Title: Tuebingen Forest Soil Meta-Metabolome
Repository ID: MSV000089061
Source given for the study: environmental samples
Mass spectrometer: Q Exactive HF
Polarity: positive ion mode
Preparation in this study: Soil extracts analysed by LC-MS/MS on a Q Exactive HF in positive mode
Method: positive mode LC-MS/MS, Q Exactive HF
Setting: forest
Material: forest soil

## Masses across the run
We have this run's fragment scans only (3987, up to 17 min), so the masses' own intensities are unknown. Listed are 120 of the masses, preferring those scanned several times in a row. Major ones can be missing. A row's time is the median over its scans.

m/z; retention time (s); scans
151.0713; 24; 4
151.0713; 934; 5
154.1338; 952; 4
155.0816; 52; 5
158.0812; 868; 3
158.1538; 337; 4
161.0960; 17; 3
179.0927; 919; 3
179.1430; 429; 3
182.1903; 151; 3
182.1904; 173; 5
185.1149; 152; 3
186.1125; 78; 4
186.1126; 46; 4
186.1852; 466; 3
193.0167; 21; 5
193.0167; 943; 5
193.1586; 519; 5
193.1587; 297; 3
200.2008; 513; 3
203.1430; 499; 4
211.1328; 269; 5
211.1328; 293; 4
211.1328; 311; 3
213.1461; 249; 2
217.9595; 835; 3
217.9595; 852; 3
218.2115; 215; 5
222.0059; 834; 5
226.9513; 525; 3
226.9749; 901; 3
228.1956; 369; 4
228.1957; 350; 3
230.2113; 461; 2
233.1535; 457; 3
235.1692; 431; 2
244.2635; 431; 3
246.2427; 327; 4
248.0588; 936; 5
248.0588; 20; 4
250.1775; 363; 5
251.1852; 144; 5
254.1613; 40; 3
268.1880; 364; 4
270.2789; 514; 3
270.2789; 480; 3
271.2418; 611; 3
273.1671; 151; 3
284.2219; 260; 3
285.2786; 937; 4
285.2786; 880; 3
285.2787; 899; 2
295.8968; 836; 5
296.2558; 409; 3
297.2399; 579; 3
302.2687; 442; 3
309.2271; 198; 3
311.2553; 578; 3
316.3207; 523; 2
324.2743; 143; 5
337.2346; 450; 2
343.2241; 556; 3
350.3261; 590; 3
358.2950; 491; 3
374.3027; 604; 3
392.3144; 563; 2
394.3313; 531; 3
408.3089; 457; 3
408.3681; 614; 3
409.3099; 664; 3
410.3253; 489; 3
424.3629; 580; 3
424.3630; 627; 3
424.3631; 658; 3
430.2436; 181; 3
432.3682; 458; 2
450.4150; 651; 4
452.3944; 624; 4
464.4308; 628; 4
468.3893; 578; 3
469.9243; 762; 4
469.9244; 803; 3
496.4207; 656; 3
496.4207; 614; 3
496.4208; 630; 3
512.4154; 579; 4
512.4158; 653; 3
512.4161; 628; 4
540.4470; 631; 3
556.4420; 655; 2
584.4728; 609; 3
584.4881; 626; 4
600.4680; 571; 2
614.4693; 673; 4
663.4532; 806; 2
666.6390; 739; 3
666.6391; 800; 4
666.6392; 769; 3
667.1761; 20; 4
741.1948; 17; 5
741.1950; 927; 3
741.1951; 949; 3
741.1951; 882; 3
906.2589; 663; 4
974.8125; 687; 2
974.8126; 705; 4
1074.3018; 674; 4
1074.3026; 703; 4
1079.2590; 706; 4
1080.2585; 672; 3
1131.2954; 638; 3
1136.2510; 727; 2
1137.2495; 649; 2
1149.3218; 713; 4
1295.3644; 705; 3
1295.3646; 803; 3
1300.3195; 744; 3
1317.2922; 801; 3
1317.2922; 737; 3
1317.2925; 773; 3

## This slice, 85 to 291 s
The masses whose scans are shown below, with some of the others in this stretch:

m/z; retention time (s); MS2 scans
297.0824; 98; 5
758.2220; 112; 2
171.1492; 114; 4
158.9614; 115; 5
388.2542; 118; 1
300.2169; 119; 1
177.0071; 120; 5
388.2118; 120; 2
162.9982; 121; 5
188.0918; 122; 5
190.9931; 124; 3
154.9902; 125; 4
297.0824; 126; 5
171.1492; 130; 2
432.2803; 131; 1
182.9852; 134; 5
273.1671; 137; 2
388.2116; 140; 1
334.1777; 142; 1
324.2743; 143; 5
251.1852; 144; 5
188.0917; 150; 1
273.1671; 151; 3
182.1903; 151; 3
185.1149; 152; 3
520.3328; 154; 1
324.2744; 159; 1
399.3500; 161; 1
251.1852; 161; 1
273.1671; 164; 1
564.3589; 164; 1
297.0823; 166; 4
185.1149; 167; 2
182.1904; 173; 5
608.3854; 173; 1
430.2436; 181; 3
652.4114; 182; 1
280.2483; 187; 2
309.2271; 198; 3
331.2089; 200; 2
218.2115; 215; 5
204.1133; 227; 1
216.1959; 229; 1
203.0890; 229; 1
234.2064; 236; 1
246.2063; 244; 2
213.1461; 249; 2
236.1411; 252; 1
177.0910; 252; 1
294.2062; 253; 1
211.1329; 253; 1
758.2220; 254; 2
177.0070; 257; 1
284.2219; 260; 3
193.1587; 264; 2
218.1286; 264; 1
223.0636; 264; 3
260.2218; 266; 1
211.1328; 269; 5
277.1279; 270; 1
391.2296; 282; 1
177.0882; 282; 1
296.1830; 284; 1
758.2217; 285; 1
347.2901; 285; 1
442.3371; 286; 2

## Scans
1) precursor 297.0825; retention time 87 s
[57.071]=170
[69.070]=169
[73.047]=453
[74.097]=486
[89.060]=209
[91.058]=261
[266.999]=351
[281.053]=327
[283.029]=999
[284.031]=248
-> Fragments with one fitting formula: 89.060 C4H9O2+, 74.097 C4H12N+, 69.070 C5H9+, 57.071 C4H9+. Possible markers: 89.060 (polyethylene glycol unit). Formula: undetermined. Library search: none.

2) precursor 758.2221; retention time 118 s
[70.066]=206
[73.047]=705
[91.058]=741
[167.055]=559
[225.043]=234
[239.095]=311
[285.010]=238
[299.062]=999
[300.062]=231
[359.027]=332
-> Reads as siloxane background ion.

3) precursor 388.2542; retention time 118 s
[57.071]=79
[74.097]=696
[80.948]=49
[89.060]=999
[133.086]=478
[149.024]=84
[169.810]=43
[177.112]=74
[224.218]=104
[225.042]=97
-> Ion formula C16H38NO9+; adduct and structure open. Likely class: Organooxygen compounds.
Annotated peaks:
177.112 C8H17O4+
149.024 C8H5O3+
133.086 C6H13O3+
89.060 C4H9O2+
57.071 C4H9+

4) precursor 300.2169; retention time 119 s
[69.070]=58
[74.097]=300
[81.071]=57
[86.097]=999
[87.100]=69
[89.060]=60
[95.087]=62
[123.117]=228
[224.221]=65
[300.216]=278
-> Ion formula C16H30NO4+; adduct and structure open.
Annotated peaks:
300.216 C16H30NO4+ (precursor)
123.117 C9H15+
95.087 C7H11+
86.097 C5H12N+
81.071 C6H9+
74.097 C4H12N+
69.070 C5H9+

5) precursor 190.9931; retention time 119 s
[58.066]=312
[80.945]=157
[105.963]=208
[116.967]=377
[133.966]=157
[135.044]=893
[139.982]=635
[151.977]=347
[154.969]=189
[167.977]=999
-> Reads as inorganic or metal-containing ion.

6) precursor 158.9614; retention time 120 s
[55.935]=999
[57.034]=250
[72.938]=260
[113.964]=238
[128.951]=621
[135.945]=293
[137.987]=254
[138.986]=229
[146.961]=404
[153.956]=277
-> Reads as salt cluster ion.

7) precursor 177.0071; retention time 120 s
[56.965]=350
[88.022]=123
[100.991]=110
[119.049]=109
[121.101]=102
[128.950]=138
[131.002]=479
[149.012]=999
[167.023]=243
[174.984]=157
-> Reads as calcium adduct ion (CaC4H9O5+). This scan alone may not settle the call.

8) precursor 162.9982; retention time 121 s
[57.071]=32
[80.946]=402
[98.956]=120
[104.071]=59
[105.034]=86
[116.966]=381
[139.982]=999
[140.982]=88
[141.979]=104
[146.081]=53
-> Reads as inorganic or metal-containing ion.

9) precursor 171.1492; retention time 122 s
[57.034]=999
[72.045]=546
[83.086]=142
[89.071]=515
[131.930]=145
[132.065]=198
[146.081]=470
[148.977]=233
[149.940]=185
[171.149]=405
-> C9H19N2O+; most likely C9H18N2O as [M+H]+. No structure assigned.
Annotated peaks:
171.149 C9H19N2O+ (precursor)
89.071 C3H9N2O+ (C6H10 lost)
83.086 C6H11+ (C3H8N2O lost)
72.045 C3H6NO+ (C6H13N lost)
57.034 C3H5O+

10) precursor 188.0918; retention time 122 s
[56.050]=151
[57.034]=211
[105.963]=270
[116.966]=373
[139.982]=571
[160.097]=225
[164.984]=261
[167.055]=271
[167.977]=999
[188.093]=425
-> Ion formula probably C8H14NO4+. This spectrum alone may not be enough to confirm it. Some main peaks are unassigned, so the spectrum may be mixed.

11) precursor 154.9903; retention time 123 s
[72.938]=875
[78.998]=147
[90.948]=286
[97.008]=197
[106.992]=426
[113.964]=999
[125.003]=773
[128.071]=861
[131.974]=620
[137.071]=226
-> Reads as iron adduct ion (FeC4H7N2O+).

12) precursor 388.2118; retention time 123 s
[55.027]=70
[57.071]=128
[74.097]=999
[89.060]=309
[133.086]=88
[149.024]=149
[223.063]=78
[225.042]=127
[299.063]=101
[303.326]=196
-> Ion formula probably C22H30NO5+.
Annotated peaks:
149.024 C8H5O3+
57.071 C4H9+

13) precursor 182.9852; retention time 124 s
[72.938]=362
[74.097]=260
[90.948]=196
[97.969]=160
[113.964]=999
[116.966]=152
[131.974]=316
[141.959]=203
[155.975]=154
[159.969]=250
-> Reads as inorganic or metal-containing ion. This scan alone may not settle the call.

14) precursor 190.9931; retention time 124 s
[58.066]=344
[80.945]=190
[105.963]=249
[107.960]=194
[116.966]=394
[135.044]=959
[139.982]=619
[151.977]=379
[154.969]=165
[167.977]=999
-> Reads as inorganic or metal-containing ion.

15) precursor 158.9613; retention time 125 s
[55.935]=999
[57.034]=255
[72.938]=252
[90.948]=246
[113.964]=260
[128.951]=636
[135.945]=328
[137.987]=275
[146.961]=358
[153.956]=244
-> Reads as salt cluster ion.

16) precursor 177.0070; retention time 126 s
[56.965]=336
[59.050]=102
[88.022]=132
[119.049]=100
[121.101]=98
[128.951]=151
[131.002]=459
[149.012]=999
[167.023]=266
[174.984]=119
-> Reads as calcium adduct ion (CaC4H9O5+). This scan alone may not settle the call.

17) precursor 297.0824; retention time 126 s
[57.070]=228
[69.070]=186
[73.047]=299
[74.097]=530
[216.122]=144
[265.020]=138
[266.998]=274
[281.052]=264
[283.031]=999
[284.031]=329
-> Reads as siloxane background ion. This scan alone may not settle the call.

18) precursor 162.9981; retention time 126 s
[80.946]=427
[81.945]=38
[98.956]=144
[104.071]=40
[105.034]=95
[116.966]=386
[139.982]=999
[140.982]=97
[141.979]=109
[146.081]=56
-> Reads as inorganic or metal-containing ion.

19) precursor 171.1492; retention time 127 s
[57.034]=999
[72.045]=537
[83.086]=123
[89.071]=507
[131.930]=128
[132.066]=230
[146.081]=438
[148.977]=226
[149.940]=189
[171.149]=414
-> C9H19N2O+; most likely C9H18N2O as [M+H]+. No structure assigned.
Annotated peaks:
171.149 C9H19N2O+ (precursor)
89.071 C3H9N2O+ (C6H10 lost)
83.086 C6H11+ (C3H8N2O lost)
72.045 C3H6NO+ (C6H13N lost)
57.034 C3H5O+

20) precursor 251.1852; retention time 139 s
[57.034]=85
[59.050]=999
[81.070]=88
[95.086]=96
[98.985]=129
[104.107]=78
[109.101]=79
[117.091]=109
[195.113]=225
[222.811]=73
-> C12H27O5+; most likely C12H26O5 as [M+H]+. No structure assigned.
Possible structures for C12H26O5 [M+H]+ (probability):
Tetrapropylene glycol, CC(O)COC(C)COC(C)COC(C)CO: 0.38
3-[3-[3-(3-hydroxypropoxy)propoxy]propoxy]propan-1-ol, OCCCOCCCOCCCOCCCO: 0.07
CC(O)COC(C)COCC(C)OCC(C)O: 0.04
none of these: 0.51
Annotated peaks:
117.091 C6H13O2+
109.101 C8H13+
95.086 C7H11+
81.070 C6H9+
59.050 C3H7O+
57.034 C3H5O+

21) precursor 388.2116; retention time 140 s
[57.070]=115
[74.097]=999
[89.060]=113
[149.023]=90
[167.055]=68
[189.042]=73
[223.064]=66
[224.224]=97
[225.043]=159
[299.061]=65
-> Ion formula probably C22H30NO5+.
Annotated peaks:
149.023 C8H5O3+
57.070 C4H9+

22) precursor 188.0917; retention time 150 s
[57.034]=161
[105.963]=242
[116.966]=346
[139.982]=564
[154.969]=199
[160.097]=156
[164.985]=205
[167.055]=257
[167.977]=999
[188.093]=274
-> Ion formula probably C8H14NO4+. This spectrum alone may not be enough to confirm it. Some main peaks are unassigned, so the spectrum may be mixed.

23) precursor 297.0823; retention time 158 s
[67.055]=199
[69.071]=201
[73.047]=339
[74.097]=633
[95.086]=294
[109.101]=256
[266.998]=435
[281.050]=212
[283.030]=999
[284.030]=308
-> Fragments with one fitting formula: 95.086 C7H11+, 74.097 C4H12N+, 67.055 C5H7+. Formula: undetermined. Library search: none.

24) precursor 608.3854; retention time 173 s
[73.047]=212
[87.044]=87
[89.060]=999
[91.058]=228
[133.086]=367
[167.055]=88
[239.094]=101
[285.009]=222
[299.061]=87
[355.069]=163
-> Tentatively HO-PEG13-OH, OCCOCCOCCOCCOCCOCCOCCOCCOCCOCCOCCOCCOCCO (C26H54O14, [M+NH4]+). Likely class: Organooxygen compounds.
Possible structures for C26H54O14 [M+NH4]+ (probability):
HO-PEG13-OH, OCCOCCOCCOCCOCCOCCOCCOCCOCCOCCOCCOCCOCCO: 0.64
none of these: 0.36
Annotated peaks:
299.061 C9H15O11+
239.094 C15H13NO2+•
167.055 C5H11O6+
133.086 C6H13O3+
89.060 C4H9O2+
87.044 C4H7O2+

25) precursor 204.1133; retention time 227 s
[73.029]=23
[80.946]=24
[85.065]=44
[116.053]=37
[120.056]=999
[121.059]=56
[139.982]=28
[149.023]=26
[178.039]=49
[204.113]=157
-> C11H14N3O+; most likely C11H13N3O as [M+H]+. No structure assigned.
Annotated peaks:
204.113 C11H14N3O+ (precursor)
120.056 C6H6N3+ (C5H8O lost)
85.065 C5H9O+

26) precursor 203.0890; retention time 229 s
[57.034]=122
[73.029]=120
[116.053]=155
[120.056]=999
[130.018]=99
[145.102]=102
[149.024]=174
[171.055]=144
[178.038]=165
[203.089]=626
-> Fragments with one fitting formula: 145.102 C11H13+, 120.056 C6H6N3+. Formula: undetermined. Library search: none.

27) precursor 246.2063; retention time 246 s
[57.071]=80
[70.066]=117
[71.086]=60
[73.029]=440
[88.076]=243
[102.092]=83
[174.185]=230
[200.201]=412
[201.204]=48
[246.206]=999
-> Ion formula probably C13H28NO3+.
Annotated peaks:
246.206 C13H28NO3+ (precursor)
200.201 C12H26NO+ (CH2O2 lost)
174.185 C10H24NO+ (C3H4O2 lost)
102.092 C5H12NO+
88.076 C4H10NO+
73.029 C3H5O2+
71.086 C5H11+
70.066 C4H8N+
57.071 C4H9+

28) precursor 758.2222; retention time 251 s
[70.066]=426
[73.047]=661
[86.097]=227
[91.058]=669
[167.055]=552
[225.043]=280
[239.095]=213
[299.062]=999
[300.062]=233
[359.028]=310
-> Reads as siloxane background ion.

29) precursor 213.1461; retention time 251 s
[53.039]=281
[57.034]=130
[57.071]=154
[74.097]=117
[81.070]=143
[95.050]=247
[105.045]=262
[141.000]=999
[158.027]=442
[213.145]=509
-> Fragments with one fitting formula: 74.097 C4H12N+. Formula: undetermined. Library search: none.

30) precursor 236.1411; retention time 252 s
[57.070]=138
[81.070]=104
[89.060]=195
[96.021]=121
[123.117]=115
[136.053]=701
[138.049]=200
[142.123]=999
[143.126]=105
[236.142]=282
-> Ion formula probably C11H23ClNO2+. This scan alone may not settle the call.
Possible structures for C11H22ClNO2 [M+H]+ (probability):
CC1(C)CC(O)CC(C)(C)N1OCCCl (in silico): 0.12
none of these: 0.88
Annotated peaks:
236.142 C11H23ClNO2+ (precursor)
142.123 C8H16NO+ (C3H7ClO lost)
136.053 C5H11ClNO+
123.117 C9H15+
96.021 C2H7ClNO+
81.070 C6H9+
57.070 C4H9+

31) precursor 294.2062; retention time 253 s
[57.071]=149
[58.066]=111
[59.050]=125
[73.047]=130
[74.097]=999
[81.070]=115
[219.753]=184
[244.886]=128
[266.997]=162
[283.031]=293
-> C17H28NO3+; most likely C17H27NO3 as [M+H]+. No structure assigned.
Annotated peaks:
81.070 C6H9+
74.097 C4H12N+
59.050 C3H7O+
58.066 C3H8N+
57.071 C4H9+

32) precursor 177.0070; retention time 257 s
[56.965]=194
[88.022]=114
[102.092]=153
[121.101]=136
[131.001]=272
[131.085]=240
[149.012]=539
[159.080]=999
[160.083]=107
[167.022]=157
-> Losses from the precursor: CO to 149.012, CH2O2 to 131.001. Formula: undetermined. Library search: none.

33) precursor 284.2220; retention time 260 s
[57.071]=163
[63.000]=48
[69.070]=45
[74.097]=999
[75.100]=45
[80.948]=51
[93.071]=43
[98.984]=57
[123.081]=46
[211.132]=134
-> Ion formula C16H30NO3+; adduct and structure open. This scan alone may not settle the call.
Annotated peaks:
123.081 C8H11O+
93.071 C7H9+
69.070 C5H9+
57.071 C4H9+

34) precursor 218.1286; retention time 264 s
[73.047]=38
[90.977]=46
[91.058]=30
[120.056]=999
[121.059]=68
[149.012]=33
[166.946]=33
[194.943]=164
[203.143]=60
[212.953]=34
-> Ion formula probably C12H16N3O+.
Annotated peaks:
120.056 C6H6N3+ (C6H10O lost)

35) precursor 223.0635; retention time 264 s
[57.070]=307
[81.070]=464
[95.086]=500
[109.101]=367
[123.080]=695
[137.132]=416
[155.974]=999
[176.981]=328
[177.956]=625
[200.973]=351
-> Fragments with one fitting formula: 95.086 C7H11+, 81.070 C6H9+, 57.070 C4H9+. Formula: undetermined. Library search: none.

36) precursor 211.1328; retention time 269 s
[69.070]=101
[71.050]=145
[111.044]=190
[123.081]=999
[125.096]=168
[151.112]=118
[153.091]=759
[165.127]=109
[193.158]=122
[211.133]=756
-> C12H19O3+; most likely C12H18O3 as [M+H]+. No structure assigned.
Annotated peaks:
211.133 C12H19O3+ (precursor)
165.127 C11H17O+ (CH2O2 lost)
153.091 C9H13O2+ (C3H6O lost)
151.112 C10H15O+ (C2H4O2 lost)
125.096 C8H13O+ (C4H6O2 lost)
123.081 C8H11O+ (C4H8O2 lost)
111.044 C6H7O2+
71.050 C4H7O+
69.070 C5H9+

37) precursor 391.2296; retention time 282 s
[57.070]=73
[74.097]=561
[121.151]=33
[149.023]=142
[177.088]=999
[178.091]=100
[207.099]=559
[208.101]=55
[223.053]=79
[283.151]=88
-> Tentatively Hexa(methoxymethyl)melamine, COCN(COC)c1nc(N(COC)COC)nc(N(COC)COC)n1 (C15H30N6O6, [M+H]+). Likely class: Organonitrogen compounds.
Possible structures for C15H30N6O6 [M+H]+ (probability):
Hexa(methoxymethyl)melamine, COCN(COC)c1nc(N(COC)COC)nc(N(COC)COC)n1: 0.59
none of these: 0.41
Annotated peaks:
149.023 C8H5O3+
74.097 C4H12N+
57.070 C4H9+

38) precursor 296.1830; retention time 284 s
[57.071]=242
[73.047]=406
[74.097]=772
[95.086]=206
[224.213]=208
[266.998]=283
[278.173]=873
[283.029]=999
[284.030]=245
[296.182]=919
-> Losses from the precursor: H2O to 278.173. Fragments with one fitting formula: 95.086 C7H11+, 74.097 C4H12N+. Formula: undetermined. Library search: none.

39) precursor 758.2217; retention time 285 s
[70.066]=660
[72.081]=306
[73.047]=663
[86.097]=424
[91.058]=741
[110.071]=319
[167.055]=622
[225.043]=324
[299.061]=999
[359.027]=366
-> Reads as siloxane background ion.

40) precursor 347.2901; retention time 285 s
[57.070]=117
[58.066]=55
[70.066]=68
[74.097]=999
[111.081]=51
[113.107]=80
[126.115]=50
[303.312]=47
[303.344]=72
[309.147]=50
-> Ion formula probably C18H39N2O4+. This ion alone may not settle the call.
Annotated peaks:
113.107 C6H13N2+
111.081 C7H11O+
74.097 C4H12N+
70.066 C4H8N+
58.066 C3H8N+
57.070 C4H9+

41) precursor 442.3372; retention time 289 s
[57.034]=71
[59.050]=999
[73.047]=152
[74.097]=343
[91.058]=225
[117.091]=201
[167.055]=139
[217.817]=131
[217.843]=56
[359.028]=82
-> Ion formula C21H48NO8+; adduct and structure open. Likely class: Organooxygen compounds.
Annotated peaks:
167.055 C5H11O6+
117.091 C6H13O2+
59.050 C3H7O+
57.034 C3H5O+

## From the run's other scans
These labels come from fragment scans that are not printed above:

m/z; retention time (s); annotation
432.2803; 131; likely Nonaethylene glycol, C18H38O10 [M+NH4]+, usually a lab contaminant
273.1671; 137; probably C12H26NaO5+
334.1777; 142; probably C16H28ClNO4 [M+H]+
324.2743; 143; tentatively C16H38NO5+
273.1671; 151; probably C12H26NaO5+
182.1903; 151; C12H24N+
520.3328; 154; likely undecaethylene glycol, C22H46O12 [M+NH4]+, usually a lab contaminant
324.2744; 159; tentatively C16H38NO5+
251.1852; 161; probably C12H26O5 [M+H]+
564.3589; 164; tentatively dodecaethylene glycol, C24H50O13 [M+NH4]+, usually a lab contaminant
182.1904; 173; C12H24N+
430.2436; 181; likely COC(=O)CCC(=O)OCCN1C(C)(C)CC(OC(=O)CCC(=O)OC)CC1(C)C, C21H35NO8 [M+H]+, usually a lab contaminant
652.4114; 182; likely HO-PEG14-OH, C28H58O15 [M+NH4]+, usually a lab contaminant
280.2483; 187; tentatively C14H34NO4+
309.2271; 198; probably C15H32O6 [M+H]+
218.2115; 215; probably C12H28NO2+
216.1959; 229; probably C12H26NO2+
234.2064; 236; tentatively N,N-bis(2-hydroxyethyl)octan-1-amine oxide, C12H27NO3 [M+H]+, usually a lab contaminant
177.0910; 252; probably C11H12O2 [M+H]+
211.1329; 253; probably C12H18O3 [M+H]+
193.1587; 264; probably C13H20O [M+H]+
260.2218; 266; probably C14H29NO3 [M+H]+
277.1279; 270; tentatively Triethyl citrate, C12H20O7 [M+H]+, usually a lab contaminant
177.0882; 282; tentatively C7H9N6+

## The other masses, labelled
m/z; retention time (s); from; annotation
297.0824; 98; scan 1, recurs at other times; unknown (perhaps background, or a peak's tail)
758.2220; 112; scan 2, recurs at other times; probably a siloxane background ion (perhaps background, or a peak's tail)
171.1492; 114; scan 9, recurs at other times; probably C9H18N2O [M+H]+ (perhaps background, or a peak's tail)
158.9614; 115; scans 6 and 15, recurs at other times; probably a salt cluster ion (perhaps background, or a peak's tail)
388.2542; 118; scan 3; C16H38NO9+
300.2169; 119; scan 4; C16H30NO4+
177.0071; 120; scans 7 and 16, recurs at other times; probably a calcium adduct ion (perhaps background, or a peak's tail)
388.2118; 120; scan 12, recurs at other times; tentatively C22H30NO5+ (perhaps background, or a peak's tail)
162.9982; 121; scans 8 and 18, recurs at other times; probably an inorganic or metal-containing ion (perhaps background, or a peak's tail)
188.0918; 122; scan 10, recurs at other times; tentatively C8H14NO4+ (the spectrum may be mixed) (perhaps background, or a peak's tail)
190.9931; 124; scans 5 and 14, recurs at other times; probably an inorganic or metal-containing ion (perhaps background, or a peak's tail)
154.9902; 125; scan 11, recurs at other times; probably an iron adduct ion (perhaps background, or a peak's tail)
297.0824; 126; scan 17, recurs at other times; probably a siloxane background ion (perhaps background, or a peak's tail)
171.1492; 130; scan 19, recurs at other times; probably C9H18N2O [M+H]+ (perhaps background, or a peak's tail)
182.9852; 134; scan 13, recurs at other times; probably an inorganic or metal-containing ion (perhaps background, or a peak's tail)
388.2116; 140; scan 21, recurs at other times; tentatively C22H30NO5+ (perhaps background, or a peak's tail)
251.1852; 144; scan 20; probably C12H26O5 [M+H]+
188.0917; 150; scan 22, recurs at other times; tentatively C8H14NO4+ (the spectrum may be mixed) (perhaps background, or a peak's tail)
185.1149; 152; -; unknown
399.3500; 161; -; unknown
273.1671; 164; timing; probably [M+Na]+ of the molecule that gives 251.1852 (C12H26O5)
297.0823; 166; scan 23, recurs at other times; unknown (perhaps background, or a peak's tail)
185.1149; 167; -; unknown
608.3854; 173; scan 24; tentatively HO-PEG13-OH, C26H54O14 [M+NH4]+, usually a lab contaminant
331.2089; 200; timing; probably [M+Na]+ of the molecule that gives 309.2271 (C15H32O6)
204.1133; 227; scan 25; probably C11H13N3O [M+H]+
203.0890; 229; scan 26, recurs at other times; unknown (perhaps background, or a peak's tail)
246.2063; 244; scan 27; tentatively C13H28NO3+
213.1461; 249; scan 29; unknown
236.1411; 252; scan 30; tentatively C11H23ClNO2+
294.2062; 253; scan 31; probably C17H27NO3 [M+H]+
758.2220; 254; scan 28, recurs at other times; probably a siloxane background ion (perhaps background, or a peak's tail)
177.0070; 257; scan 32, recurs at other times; unknown (perhaps background, or a peak's tail)
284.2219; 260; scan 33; probably C16H30NO3+
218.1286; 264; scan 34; tentatively C12H16N3O+
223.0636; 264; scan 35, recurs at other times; unknown (perhaps background, or a peak's tail)
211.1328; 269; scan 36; probably C12H18O3 [M+H]+
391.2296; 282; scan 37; tentatively Hexa(methoxymethyl)melamine, C15H30N6O6 [M+H]+, usually a lab contaminant
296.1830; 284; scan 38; unknown
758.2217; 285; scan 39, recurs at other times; probably a siloxane background ion (perhaps background, or a peak's tail)
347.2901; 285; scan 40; tentatively C18H39N2O4+
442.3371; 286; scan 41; C21H48NO8+

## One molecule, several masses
- At 161 s, 2 masses probably come from one molecule, C12H26O5: 251.1852 [M+H]+ and 273.1671 [M+Na]+.
- At 198 s, 2 masses probably come from one molecule, C15H32O6: 309.2271 [M+H]+ and 331.2089 [M+Na]+.